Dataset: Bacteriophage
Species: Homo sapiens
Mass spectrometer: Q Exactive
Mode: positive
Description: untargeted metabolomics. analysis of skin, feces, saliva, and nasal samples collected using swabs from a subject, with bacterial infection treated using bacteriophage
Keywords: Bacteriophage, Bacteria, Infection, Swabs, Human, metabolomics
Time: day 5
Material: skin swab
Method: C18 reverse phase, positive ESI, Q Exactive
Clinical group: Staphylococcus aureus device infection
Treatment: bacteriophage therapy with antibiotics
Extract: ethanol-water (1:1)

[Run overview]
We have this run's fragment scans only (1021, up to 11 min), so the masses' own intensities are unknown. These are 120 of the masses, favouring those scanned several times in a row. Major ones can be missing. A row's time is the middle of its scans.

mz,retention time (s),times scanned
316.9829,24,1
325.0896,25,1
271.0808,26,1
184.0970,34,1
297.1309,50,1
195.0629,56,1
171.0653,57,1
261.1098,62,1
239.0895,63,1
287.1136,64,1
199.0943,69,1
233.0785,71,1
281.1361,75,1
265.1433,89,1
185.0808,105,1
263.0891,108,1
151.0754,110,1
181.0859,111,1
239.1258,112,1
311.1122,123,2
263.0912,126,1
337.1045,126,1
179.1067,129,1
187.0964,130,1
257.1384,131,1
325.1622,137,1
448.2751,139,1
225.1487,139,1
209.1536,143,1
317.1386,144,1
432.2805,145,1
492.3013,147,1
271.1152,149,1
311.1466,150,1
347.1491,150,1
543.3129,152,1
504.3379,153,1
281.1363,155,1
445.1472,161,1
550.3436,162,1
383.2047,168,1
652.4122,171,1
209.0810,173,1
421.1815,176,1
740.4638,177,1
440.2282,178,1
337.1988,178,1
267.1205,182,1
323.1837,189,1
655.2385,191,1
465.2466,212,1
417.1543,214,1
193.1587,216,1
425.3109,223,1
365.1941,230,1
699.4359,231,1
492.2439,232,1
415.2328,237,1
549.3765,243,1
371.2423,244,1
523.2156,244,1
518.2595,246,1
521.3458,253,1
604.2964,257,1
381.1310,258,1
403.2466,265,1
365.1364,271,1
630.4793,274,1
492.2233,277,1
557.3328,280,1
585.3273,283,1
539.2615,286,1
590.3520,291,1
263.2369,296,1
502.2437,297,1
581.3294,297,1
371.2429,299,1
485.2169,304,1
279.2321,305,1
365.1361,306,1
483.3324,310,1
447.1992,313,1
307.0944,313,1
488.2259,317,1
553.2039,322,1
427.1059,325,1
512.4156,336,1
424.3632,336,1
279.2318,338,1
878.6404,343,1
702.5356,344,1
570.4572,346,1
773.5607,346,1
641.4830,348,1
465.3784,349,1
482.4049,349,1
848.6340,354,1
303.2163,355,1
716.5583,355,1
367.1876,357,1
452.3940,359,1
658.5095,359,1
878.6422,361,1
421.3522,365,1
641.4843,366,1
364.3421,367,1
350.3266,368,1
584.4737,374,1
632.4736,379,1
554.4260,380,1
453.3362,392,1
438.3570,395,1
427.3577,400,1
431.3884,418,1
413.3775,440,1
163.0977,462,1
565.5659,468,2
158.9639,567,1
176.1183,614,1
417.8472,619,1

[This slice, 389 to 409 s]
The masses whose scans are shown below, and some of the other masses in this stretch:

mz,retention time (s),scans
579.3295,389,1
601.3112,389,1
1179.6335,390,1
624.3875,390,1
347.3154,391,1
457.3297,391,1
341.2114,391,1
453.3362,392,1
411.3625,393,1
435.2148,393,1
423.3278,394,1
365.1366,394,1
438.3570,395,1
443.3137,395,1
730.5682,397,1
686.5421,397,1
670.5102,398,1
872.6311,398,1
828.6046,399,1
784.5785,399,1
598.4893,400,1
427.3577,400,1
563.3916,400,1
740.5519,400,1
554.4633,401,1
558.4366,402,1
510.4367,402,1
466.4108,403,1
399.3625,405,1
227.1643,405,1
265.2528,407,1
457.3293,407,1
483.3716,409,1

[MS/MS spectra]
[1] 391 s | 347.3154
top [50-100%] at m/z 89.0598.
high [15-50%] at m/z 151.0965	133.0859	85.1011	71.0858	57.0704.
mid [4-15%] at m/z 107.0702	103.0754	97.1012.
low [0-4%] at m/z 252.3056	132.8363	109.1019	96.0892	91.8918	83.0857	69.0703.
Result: Likely 2-[2-(2-tetradecoxyethoxy)ethoxy]ethanol, CCCCCCCCCCCCCCOCCOCCOCCO or a close isomer (C20H42O4, [M+H]+). Likely class: Organooxygen compounds.
Peak formulas, by exact mass: 151.0965 = C6H15O4+; 107.0702 = C4H11O3+; 103.0754 = C5H11O2+; 97.1012 = C7H13+; 85.1011 = C6H13+; 71.0858 = C5H11+; 57.0704 = C4H9+

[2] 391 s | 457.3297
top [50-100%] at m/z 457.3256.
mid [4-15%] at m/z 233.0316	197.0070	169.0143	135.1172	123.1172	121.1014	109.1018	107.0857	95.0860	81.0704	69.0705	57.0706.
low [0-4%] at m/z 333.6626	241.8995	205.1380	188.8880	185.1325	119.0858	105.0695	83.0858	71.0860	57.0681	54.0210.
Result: Fragments with one fitting formula: 135.1172 C10H15+, 123.1172 C9H15+, 121.1014 C9H13+, 119.0858 C9H11+, 109.1018 C8H13+, 107.0857 C8H11+, 105.0695 C8H9+, 95.0860 C7H11+, 83.0858 C6H11+, 81.0704 C6H9+, 71.0860 C5H11+.

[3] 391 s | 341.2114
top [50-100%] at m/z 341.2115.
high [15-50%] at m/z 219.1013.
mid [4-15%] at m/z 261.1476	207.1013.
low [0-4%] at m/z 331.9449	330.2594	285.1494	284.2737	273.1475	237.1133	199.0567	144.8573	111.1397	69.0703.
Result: Tentatively Cannabidiolic acid, C=C(C)C1CCC(C)=CC1c1c(O)cc(CCCCC)c(C(=O)O)c1O or a related isomer (C22H30O4, [M+H-H2O]+). Likely class: Benzene and substituted derivatives.
Ranked candidates for C22H30O4 [M+H-H2O]+: Cannabidiolic acid, C=C(C)C1CCC(C)=CC1c1c(O)cc(CCCCC)c(C(=O)O)c1O 37%; delta(9)-Tetrahydrocannabinolic acid, CCCCCc1cc2c(c(O)c1C(=O)O)C1C=C(C)CCC1C(C)(C)O2 22%; Cannabichromenic acid, CCCCCc1cc2c(c(O)c1C(=O)O)C=CC(C)(CCC=C(C)C)O2 18%; CCCCCc1cc(O)c2c(c1C(=O)O)OC(C)(CCC=C(C)C)C=C2 9%; Thca-b, CCCCCc1cc(O)c2c(c1C(=O)O)OC(C)(C)C1CCC(C)=CC21 4%; other 10%
Peak formulas, by exact mass: 341.2115 = C22H29O3+ precursor; 285.1494 = C18H21O3+ loss of C4H8; 219.1013 = C13H15O3+; 207.1013 = C12H15O3+; 69.0703 = C5H9+

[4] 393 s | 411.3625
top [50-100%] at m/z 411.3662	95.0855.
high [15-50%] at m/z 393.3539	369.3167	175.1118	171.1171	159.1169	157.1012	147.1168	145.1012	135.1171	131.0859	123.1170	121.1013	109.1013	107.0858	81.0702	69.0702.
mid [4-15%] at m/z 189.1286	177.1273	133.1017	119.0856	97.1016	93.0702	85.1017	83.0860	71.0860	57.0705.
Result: Neutral losses: C3H6 to 369.3167. Fragments with one fitting formula: 171.1171 C13H15+, 159.1169 C12H15+, 157.1012 C12H13+, 147.1168 C11H15+, 145.1012 C11H13+, 135.1171 C10H15+, 133.1017 C10H13+, 131.0859 C10H11+, 123.1170 C9H15+, 121.1013 C9H13+, 119.0856 C9H11+, 109.1013 C8H13+, 107.0858 C8H11+, 97.1016 C7H13+, 95.0855 C7H11+, 93.0702 C7H9+, 85.1017 C6H13+, 83.0860 C6H11+, 81.0702 C6H9+, 71.0860 C5H11+, 69.0702 C5H9+.

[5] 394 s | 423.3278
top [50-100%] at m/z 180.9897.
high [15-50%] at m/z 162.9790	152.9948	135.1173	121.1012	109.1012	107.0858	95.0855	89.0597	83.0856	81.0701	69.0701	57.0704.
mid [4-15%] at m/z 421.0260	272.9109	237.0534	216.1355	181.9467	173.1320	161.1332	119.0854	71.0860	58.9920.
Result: Fragments with one fitting formula: 161.1332 C12H17+, 135.1173 C10H15+, 121.1012 C9H13+, 119.0854 C9H11+, 109.1012 C8H13+, 107.0858 C8H11+, 95.0855 C7H11+, 89.0597 C4H9O2+, 83.0856 C6H11+, 81.0701 C6H9+, 71.0860 C5H11+, 69.0701 C5H9+, 57.0704 C4H9+.

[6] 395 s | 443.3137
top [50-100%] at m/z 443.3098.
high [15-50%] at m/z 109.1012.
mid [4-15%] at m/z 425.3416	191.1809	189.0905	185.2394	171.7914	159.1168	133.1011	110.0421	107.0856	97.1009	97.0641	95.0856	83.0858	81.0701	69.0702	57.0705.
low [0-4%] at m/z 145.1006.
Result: Formula candidates: C26H44NaO4+ 0.09. Fragments with one fitting formula: 159.1168 C12H15+, 133.1011 C10H13+, 109.1012 C8H13+, 107.0856 C8H11+, 97.1009 C7H13+, 95.0856 C7H11+, 83.0858 C6H11+, 81.0701 C6H9+, 69.0702 C5H9+.

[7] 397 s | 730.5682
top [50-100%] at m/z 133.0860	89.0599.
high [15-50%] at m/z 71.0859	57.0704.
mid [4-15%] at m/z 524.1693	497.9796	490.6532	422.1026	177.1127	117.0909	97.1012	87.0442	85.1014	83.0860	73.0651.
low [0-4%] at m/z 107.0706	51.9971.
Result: Tentatively CCCCCCCCCCCCCCCOCCOCCOCCOCCOCCOCCOCCOCCOCCOCCOCCO or a related isomer (C37H76O12, [M+NH4]+). Likely class: Organooxygen compounds.
Peak formulas, by exact mass: 177.1127 = C8H17O4+; 133.0860 = C6H13O3+; 117.0909 = C6H13O2+; 97.1012 = C7H13+; 89.0599 = C4H9O2+; 87.0442 = C4H7O2+; 85.1014 = C6H13+; 83.0860 = C6H11+; 73.0651 = C4H9O+; 71.0859 = C5H11+; 57.0704 = C4H9+

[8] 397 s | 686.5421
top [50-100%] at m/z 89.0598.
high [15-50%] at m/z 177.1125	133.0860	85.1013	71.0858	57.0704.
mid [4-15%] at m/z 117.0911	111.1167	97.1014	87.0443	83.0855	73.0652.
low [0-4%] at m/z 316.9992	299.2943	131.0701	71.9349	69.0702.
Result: Tentatively CCCCCCCCCCCCCCCOCCOCCOCCOCCOCCOCCOCCOCCOCCOCCO or a related isomer (C35H72O11, [M+NH4]+). Likely class: Organooxygen compounds.
Ranked candidates for C35H72O11 [M+NH4]+: CCCCCCCCCCCCCCCOCCOCCOCCOCCOCCOCCOCCOCCOCCOCCO 40%; other 60%
Peak formulas, by exact mass: 177.1125 = C8H17O4+; 133.0860 = C6H13O3+; 117.0911 = C6H13O2+; 111.1167 = C8H15+; 97.1014 = C7H13+; 89.0598 = C4H9O2+; 87.0443 = C4H7O2+; 85.1013 = C6H13+; 83.0855 = C6H11+; 73.0652 = C4H9O+; 71.0858 = C5H11+; 57.0704 = C4H9+

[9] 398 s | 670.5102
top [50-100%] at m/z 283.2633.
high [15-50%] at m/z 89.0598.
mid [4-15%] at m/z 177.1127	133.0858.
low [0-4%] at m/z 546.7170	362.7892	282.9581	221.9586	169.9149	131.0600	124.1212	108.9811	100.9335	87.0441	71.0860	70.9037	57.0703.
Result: Likely CCCCCCCCCCCCCCCC(=O)OCCOCCOCCOCCOCCOCCOCCOCCOCCO or a close isomer (C34H68O11, [M+NH4]+). Likely class: Fatty Acyls.
Peak formulas, by exact mass: 283.2633 = C18H35O2+; 177.1127 = C8H17O4+; 133.0858 = C6H13O3+; 89.0598 = C4H9O2+

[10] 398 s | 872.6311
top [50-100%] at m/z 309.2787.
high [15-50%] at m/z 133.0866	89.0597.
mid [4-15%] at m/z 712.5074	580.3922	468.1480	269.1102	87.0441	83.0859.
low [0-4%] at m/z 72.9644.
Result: Ion C44H90NO15+, likely [M+NH4]+ of C44H86O15; structure open.
Ranked candidates for C44H86O15 [M+NH4]+: CCCCCCCCC=CCCCCCCCC(=O)OCCOCCOCCOCCOCCOCCOCCOCCOCCOCCOCCOCCOCCO (in silico) 20%; other 80%
Peak formulas, by exact mass: 309.2787 = C20H37O2+; 133.0866 = C6H13O3+; 89.0597 = C4H9O2+; 87.0441 = C4H7O2+; 83.0859 = C6H11+

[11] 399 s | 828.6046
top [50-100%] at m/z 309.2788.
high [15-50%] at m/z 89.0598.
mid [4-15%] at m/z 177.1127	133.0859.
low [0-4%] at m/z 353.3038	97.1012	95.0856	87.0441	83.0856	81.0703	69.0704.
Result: Tentatively CCCCCCCCC=CCCCCCCCC(=O)OCCOCCOCCOCCOCCOCCOCCOCCOCCOCCOCCOCCO or a related isomer (C42H82O14, [M+NH4]+).
Peak formulas, by exact mass: 309.2788 = C20H37O2+; 177.1127 = C8H17O4+; 133.0859 = C6H13O3+; 89.0598 = C4H9O2+

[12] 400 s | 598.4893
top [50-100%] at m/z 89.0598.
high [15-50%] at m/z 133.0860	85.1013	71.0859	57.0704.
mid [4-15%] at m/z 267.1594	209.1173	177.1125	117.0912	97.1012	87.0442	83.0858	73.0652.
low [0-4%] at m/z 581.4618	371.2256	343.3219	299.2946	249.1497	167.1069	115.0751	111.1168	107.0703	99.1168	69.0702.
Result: Tentatively CCCCCCCCCCCCCCCOCCOCCOCCOCCOCCOCCOCCOCCO or a related isomer (C31H64O9, [M+NH4]+). Likely class: Organooxygen compounds.
Peak formulas, by exact mass: 267.1594 = C15H23O4+; 209.1173 = C12H17O3+; 117.0912 = C6H13O2+; 97.1012 = C7H13+; 87.0442 = C4H7O2+; 85.1013 = C6H13+; 83.0858 = C6H11+; 73.0652 = C4H9O+; 71.0859 = C5H11+; 57.0704 = C4H9+

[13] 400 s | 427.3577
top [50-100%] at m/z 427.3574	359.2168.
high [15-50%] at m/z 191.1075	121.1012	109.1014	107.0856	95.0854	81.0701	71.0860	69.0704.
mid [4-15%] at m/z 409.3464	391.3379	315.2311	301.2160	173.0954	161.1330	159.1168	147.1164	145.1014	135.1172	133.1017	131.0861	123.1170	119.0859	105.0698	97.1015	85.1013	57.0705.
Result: The ion is C29H47O2+. Likely class: Steroids and steroid derivatives.
Ranked candidates for C29H46O2 [M+H]+: Stigmast-4-ene-3,6-dione, CCC(CCC(C)C1CCC2C3CC(=O)C4=CC(=O)CCC4(C)C3CCC12C)C(C)C 43%; CCC(CCC(C)C1CCC2(C)C1CCC1C2CC(=O)C2=CC(=O)CCC21C)C(C)C 6%; CC(C)C(C)CCC(C)C1CCC2(C)C3CC(=O)C4=CC(O)CCC45CC35CCC12C (in silico) 3%; other 48%
Peak formulas, by exact mass: 427.3574 = C29H47O2+ precursor; 409.3464 = C29H45O+ loss of H2O; 315.2311 = C21H31O2+; 301.2160 = C20H29O2+; 191.1075 = C12H15O2+; 173.0954 = C12H13O+; 161.1330 = C12H17+; 159.1168 = C12H15+; 147.1164 = C11H15+; 145.1014 = C11H13+; 135.1172 = C10H15+; 133.1017 = C10H13+; 131.0861 = C10H11+; 123.1170 = C9H15+; 121.1012 = C9H13+; 119.0859 = C9H11+; 109.1014 = C8H13+; 107.0856 = C8H11+; 105.0698 = C8H9+; 97.1015 = C7H13+; 95.0854 = C7H11+; 85.1013 = C6H13+; 81.0701 = C6H9+; 71.0860 = C5H11+; 69.0704 = C5H9+; 57.0705 = C4H9+

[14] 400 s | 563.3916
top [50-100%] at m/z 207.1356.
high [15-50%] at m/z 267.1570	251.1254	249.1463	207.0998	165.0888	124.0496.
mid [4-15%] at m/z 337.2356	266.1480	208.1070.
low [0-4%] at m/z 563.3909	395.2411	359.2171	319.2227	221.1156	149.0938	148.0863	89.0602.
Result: No confident match or formula.

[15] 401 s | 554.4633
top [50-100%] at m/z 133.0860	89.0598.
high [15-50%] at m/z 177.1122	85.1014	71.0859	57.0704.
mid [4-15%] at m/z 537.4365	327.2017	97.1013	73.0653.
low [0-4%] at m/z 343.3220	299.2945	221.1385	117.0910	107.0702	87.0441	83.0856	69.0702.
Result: Tentatively CCCCCCCCCCCCCCCOCCOCCOCCOCCOCCOCCOCCO or a related isomer (C29H60O8, [M+NH4]+). Likely class: Organooxygen compounds.
Peak formulas, by exact mass: 537.4365 = C29H61O8+ loss of NH3; 327.2017 = C14H31O8+; 97.1013 = C7H13+; 85.1014 = C6H13+; 73.0653 = C4H9O+; 71.0859 = C5H11+; 57.0704 = C4H9+

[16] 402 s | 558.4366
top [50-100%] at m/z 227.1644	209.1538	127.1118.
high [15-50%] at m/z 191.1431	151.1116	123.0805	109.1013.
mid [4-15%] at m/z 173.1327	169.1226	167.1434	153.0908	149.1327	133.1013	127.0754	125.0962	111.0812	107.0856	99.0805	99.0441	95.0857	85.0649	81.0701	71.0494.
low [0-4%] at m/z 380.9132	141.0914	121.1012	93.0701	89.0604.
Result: The ion is best explained as C31H60NO7+.
Peak formulas, by exact mass: 227.1644 = C13H23O3+; 209.1538 = C13H21O2+; 191.1431 = C13H19O+; 173.1327 = C13H17+; 169.1226 = C10H17O2+; 167.1434 = C11H19O+; 153.0908 = C9H13O2+; 151.1116 = C10H15O+; 149.1327 = C11H17+; 133.1013 = C10H13+; 127.1118 = C8H15O+; 127.0754 = C7H11O2+; 125.0962 = C8H13O+; 123.0805 = C8H11O+; 111.0812 = C7H11O+; 109.1013 = C8H13+; 107.0856 = C8H11+; 99.0805 = C6H11O+; 99.0441 = C5H7O2+; 95.0857 = C7H11+; 85.0649 = C5H9O+; 81.0701 = C6H9+; 71.0494 = C4H7O+

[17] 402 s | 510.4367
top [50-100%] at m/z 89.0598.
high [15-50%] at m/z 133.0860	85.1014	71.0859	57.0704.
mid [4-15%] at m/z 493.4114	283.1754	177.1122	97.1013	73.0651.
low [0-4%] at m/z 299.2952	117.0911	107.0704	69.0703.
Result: Tentatively CCCCCCCCCCCCCCCOCCOCCOCCOCCOCCOCCO or a related isomer (C27H56O7, [M+NH4]+). Likely class: Organooxygen compounds.
Ranked candidates for C27H56O7 [M+NH4]+: CCCCCCCCCCCCCCCOCCOCCOCCOCCOCCOCCO 19%; CCCCCCCCCCCCOCCOCCOCCOCCOCCOCCOC(C)C 5%; other 76%
Peak formulas, by exact mass: 493.4114 = C27H57O7+ loss of NH3; 283.1754 = C12H27O7+; 97.1013 = C7H13+; 85.1014 = C6H13+; 73.0651 = C4H9O+; 71.0859 = C5H11+; 57.0704 = C4H9+

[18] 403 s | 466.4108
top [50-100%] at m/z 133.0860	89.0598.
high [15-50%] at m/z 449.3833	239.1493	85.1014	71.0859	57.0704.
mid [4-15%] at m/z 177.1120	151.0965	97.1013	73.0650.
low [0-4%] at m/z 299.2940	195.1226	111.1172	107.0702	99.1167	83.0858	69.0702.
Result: Ion C25H56NO6+, likely [M+NH4]+ of C25H52O6; structure open. Likely class: Organooxygen compounds.
Peak formulas, by exact mass: 449.3833 = C25H53O6+ loss of NH3; 239.1493 = C10H23O6+; 151.0965 = C6H15O4+; 97.1013 = C7H13+; 85.1014 = C6H13+; 73.0650 = C4H9O+; 71.0859 = C5H11+; 57.0704 = C4H9+

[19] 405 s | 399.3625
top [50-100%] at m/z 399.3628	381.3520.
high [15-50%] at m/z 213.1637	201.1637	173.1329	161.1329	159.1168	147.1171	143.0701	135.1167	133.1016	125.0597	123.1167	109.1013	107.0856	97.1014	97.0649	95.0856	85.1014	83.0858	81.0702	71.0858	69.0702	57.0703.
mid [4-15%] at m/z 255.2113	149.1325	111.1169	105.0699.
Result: Ion C28H47O+, likely [M+H]+ of C28H46O; structure open.
Ranked candidates for C28H46O [M+H]+: ergosta-5,7-dien-3betabeta-ol, CC(C)C(C)CCC(C)C1CCC2C3=CC=C4CC(O)CCC4(C)C3CCC21C 11%; 22-Dihydroergocalciferol, C=C1CCC(O)CC1=CC=C1CCCC2(C)C1CCC2C(C)CCC(C)C(C)C 5%; other 84%
Peak formulas, by exact mass: 399.3628 = C28H47O+ precursor; 381.3520 = C28H45+ loss of H2O; 255.2113 = C19H27+; 213.1637 = C16H21+; 201.1637 = C15H21+; 173.1329 = C13H17+; 161.1329 = C12H17+; 159.1168 = C12H15+; 149.1325 = C11H17+; 147.1171 = C11H15+; 135.1167 = C10H15+; 133.1016 = C10H13+; 123.1167 = C9H15+; 111.1169 = C8H15+; 109.1013 = C8H13+; 107.0856 = C8H11+; 105.0699 = C8H9+; 97.1014 = C7H13+; 97.0649 = C6H9O+; 95.0856 = C7H11+; 85.1014 = C6H13+; 83.0858 = C6H11+; 81.0702 = C6H9+; 71.0858 = C5H11+; 69.0702 = C5H9+; 57.0703 = C4H9+

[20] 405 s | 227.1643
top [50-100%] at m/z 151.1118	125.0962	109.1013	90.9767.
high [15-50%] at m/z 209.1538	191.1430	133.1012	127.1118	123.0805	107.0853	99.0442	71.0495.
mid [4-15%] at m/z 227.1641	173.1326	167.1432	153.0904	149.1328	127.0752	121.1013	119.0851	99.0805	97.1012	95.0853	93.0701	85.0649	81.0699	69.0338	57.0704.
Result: The ion is C13H23O3+.
Peak formulas, by exact mass: 227.1641 = C13H23O3+ precursor; 209.1538 = C13H21O2+ loss of H2O; 191.1430 = C13H19O+ loss of 2 H2O; 173.1326 = C13H17+ loss of 3 H2O; 167.1432 = C11H19O+ loss of C2H4O2; 153.0904 = C9H13O2+ loss of C4H10O; 151.1118 = C10H15O+ loss of C3H8O2; 149.1328 = C11H17+ loss of C2H6O3; 133.1012 = C10H13+; 127.1118 = C8H15O+; 127.0752 = C7H11O2+; 125.0962 = C8H13O+; 123.0805 = C8H11O+; 121.1013 = C9H13+; 119.0851 = C9H11+; 109.1013 = C8H13+; 107.0853 = C8H11+; 99.0805 = C6H11O+; 99.0442 = C5H7O2+; 97.1012 = C7H13+; 95.0853 = C7H11+; 93.0701 = C7H9+; 85.0649 = C5H9O+; 81.0699 = C6H9+; 71.0495 = C4H7O+; 69.0338 = C4H5O+; 57.0704 = C4H9+

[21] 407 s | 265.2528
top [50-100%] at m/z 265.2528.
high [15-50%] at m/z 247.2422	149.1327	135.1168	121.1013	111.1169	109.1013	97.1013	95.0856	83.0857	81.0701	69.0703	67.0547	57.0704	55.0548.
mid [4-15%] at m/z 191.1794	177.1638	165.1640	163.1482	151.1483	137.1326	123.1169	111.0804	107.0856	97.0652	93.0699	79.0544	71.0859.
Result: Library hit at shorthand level: FA 18:1 | C18H34O2 | [M+H-H2O]+. Double-bond position and branching are not determined. Class: fatty acid.
Peak formulas, by exact mass: 265.2528 = C18H33O+ precursor; 247.2422 = C18H31+ loss of H2O; 191.1794 = C14H23+ loss of C4H10O; 177.1638 = C13H21+ loss of C5H12O; 165.1640 = C12H21+; 163.1482 = C12H19+; 151.1483 = C11H19+; 149.1327 = C11H17+; 137.1326 = C10H17+; 135.1168 = C10H15+; 123.1169 = C9H15+; 121.1013 = C9H13+; 111.1169 = C8H15+; 111.0804 = C7H11O+; 109.1013 = C8H13+; 107.0856 = C8H11+; 97.1013 = C7H13+; 97.0652 = C6H9O+; 95.0856 = C7H11+; 93.0699 = C7H9+; 83.0857 = C6H11+; 81.0701 = C6H9+; 79.0544 = C6H7+; 71.0859 = C5H11+; 69.0703 = C5H9+; 67.0547 = C5H7+; 57.0704 = C4H9+; 55.0548 = C4H7+

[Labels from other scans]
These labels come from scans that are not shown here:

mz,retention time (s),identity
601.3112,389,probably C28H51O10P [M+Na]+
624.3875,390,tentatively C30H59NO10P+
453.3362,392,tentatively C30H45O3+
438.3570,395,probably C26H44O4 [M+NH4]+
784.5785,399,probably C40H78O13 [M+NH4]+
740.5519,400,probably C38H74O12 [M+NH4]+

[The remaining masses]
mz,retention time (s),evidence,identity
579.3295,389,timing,probably [M+H]+ of the molecule that gives 601.3112 (C28H51O10P)
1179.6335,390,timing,probably [2M+Na]+ of the molecule that gives 601.3112 (C28H51O10P)
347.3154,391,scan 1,"likely 2-[2-(2-tetradecoxyethoxy)ethoxy]ethanol or an isomer, C20H42O4 [M+H]+, usually a lab contaminant"
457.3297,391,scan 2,unlabelled
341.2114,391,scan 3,"tentatively Cannabidiolic acid or an isomer, C22H30O4 [M+H-H2O]+"
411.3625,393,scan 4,unlabelled
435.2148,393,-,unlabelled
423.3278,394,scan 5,unlabelled
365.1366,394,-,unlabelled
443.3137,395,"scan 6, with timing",probably [M+Na]+ of the molecule that gives 438.3570 (C26H44O4)
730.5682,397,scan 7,"tentatively CCCCCCCCCCCCCCCOCCOCCOCCOCCOCCOCCOCCOCCOCCOCCOCCO or an isomer, C37H76O12 [M+NH4]+, usually a lab contaminant"
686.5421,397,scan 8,"tentatively CCCCCCCCCCCCCCCOCCOCCOCCOCCOCCOCCOCCOCCOCCOCCO or an isomer, C35H72O11 [M+NH4]+, usually a lab contaminant"
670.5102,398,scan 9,"likely CCCCCCCCCCCCCCCC(=O)OCCOCCOCCOCCOCCOCCOCCOCCOCCO or an isomer, C34H68O11 [M+NH4]+, usually a lab contaminant"
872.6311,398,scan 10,probably C44H86O15 [M+NH4]+
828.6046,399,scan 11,"tentatively CCCCCCCCC=CCCCCCCCC(=O)OCCOCCOCCOCCOCCOCCOCCOCCOCCOCCOCCOCCO or an isomer, C42H82O14 [M+NH4]+, usually a lab contaminant"
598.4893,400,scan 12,"tentatively CCCCCCCCCCCCCCCOCCOCCOCCOCCOCCOCCOCCOCCO or an isomer, C31H64O9 [M+NH4]+, usually a lab contaminant"
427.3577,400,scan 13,C29H47O2+
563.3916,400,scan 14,unlabelled
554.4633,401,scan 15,"tentatively CCCCCCCCCCCCCCCOCCOCCOCCOCCOCCOCCOCCO or an isomer, C29H60O8 [M+NH4]+, usually a lab contaminant"
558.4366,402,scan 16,C31H60NO7+
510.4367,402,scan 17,"tentatively CCCCCCCCCCCCCCCOCCOCCOCCOCCOCCOCCO or an isomer, C27H56O7 [M+NH4]+, usually a lab contaminant"
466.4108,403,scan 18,probably C25H52O6 [M+NH4]+
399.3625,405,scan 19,probably C28H46O [M+H]+
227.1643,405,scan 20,C13H23O3+
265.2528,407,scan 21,"putatively FA 18:1, C18H34O2 [M+H-H2O]+"
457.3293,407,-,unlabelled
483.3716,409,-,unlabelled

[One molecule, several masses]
- At 389 s, 3 masses probably come from one molecule, C28H51O10P: 601.3112 [M+Na]+, 579.3295 [M+H]+ and 1179.6335 [2M+Na]+.
- At 395 s, 2 masses probably come from one molecule, C26H44O4: 438.3570 [M+NH4]+ and 443.3137 [M+Na]+.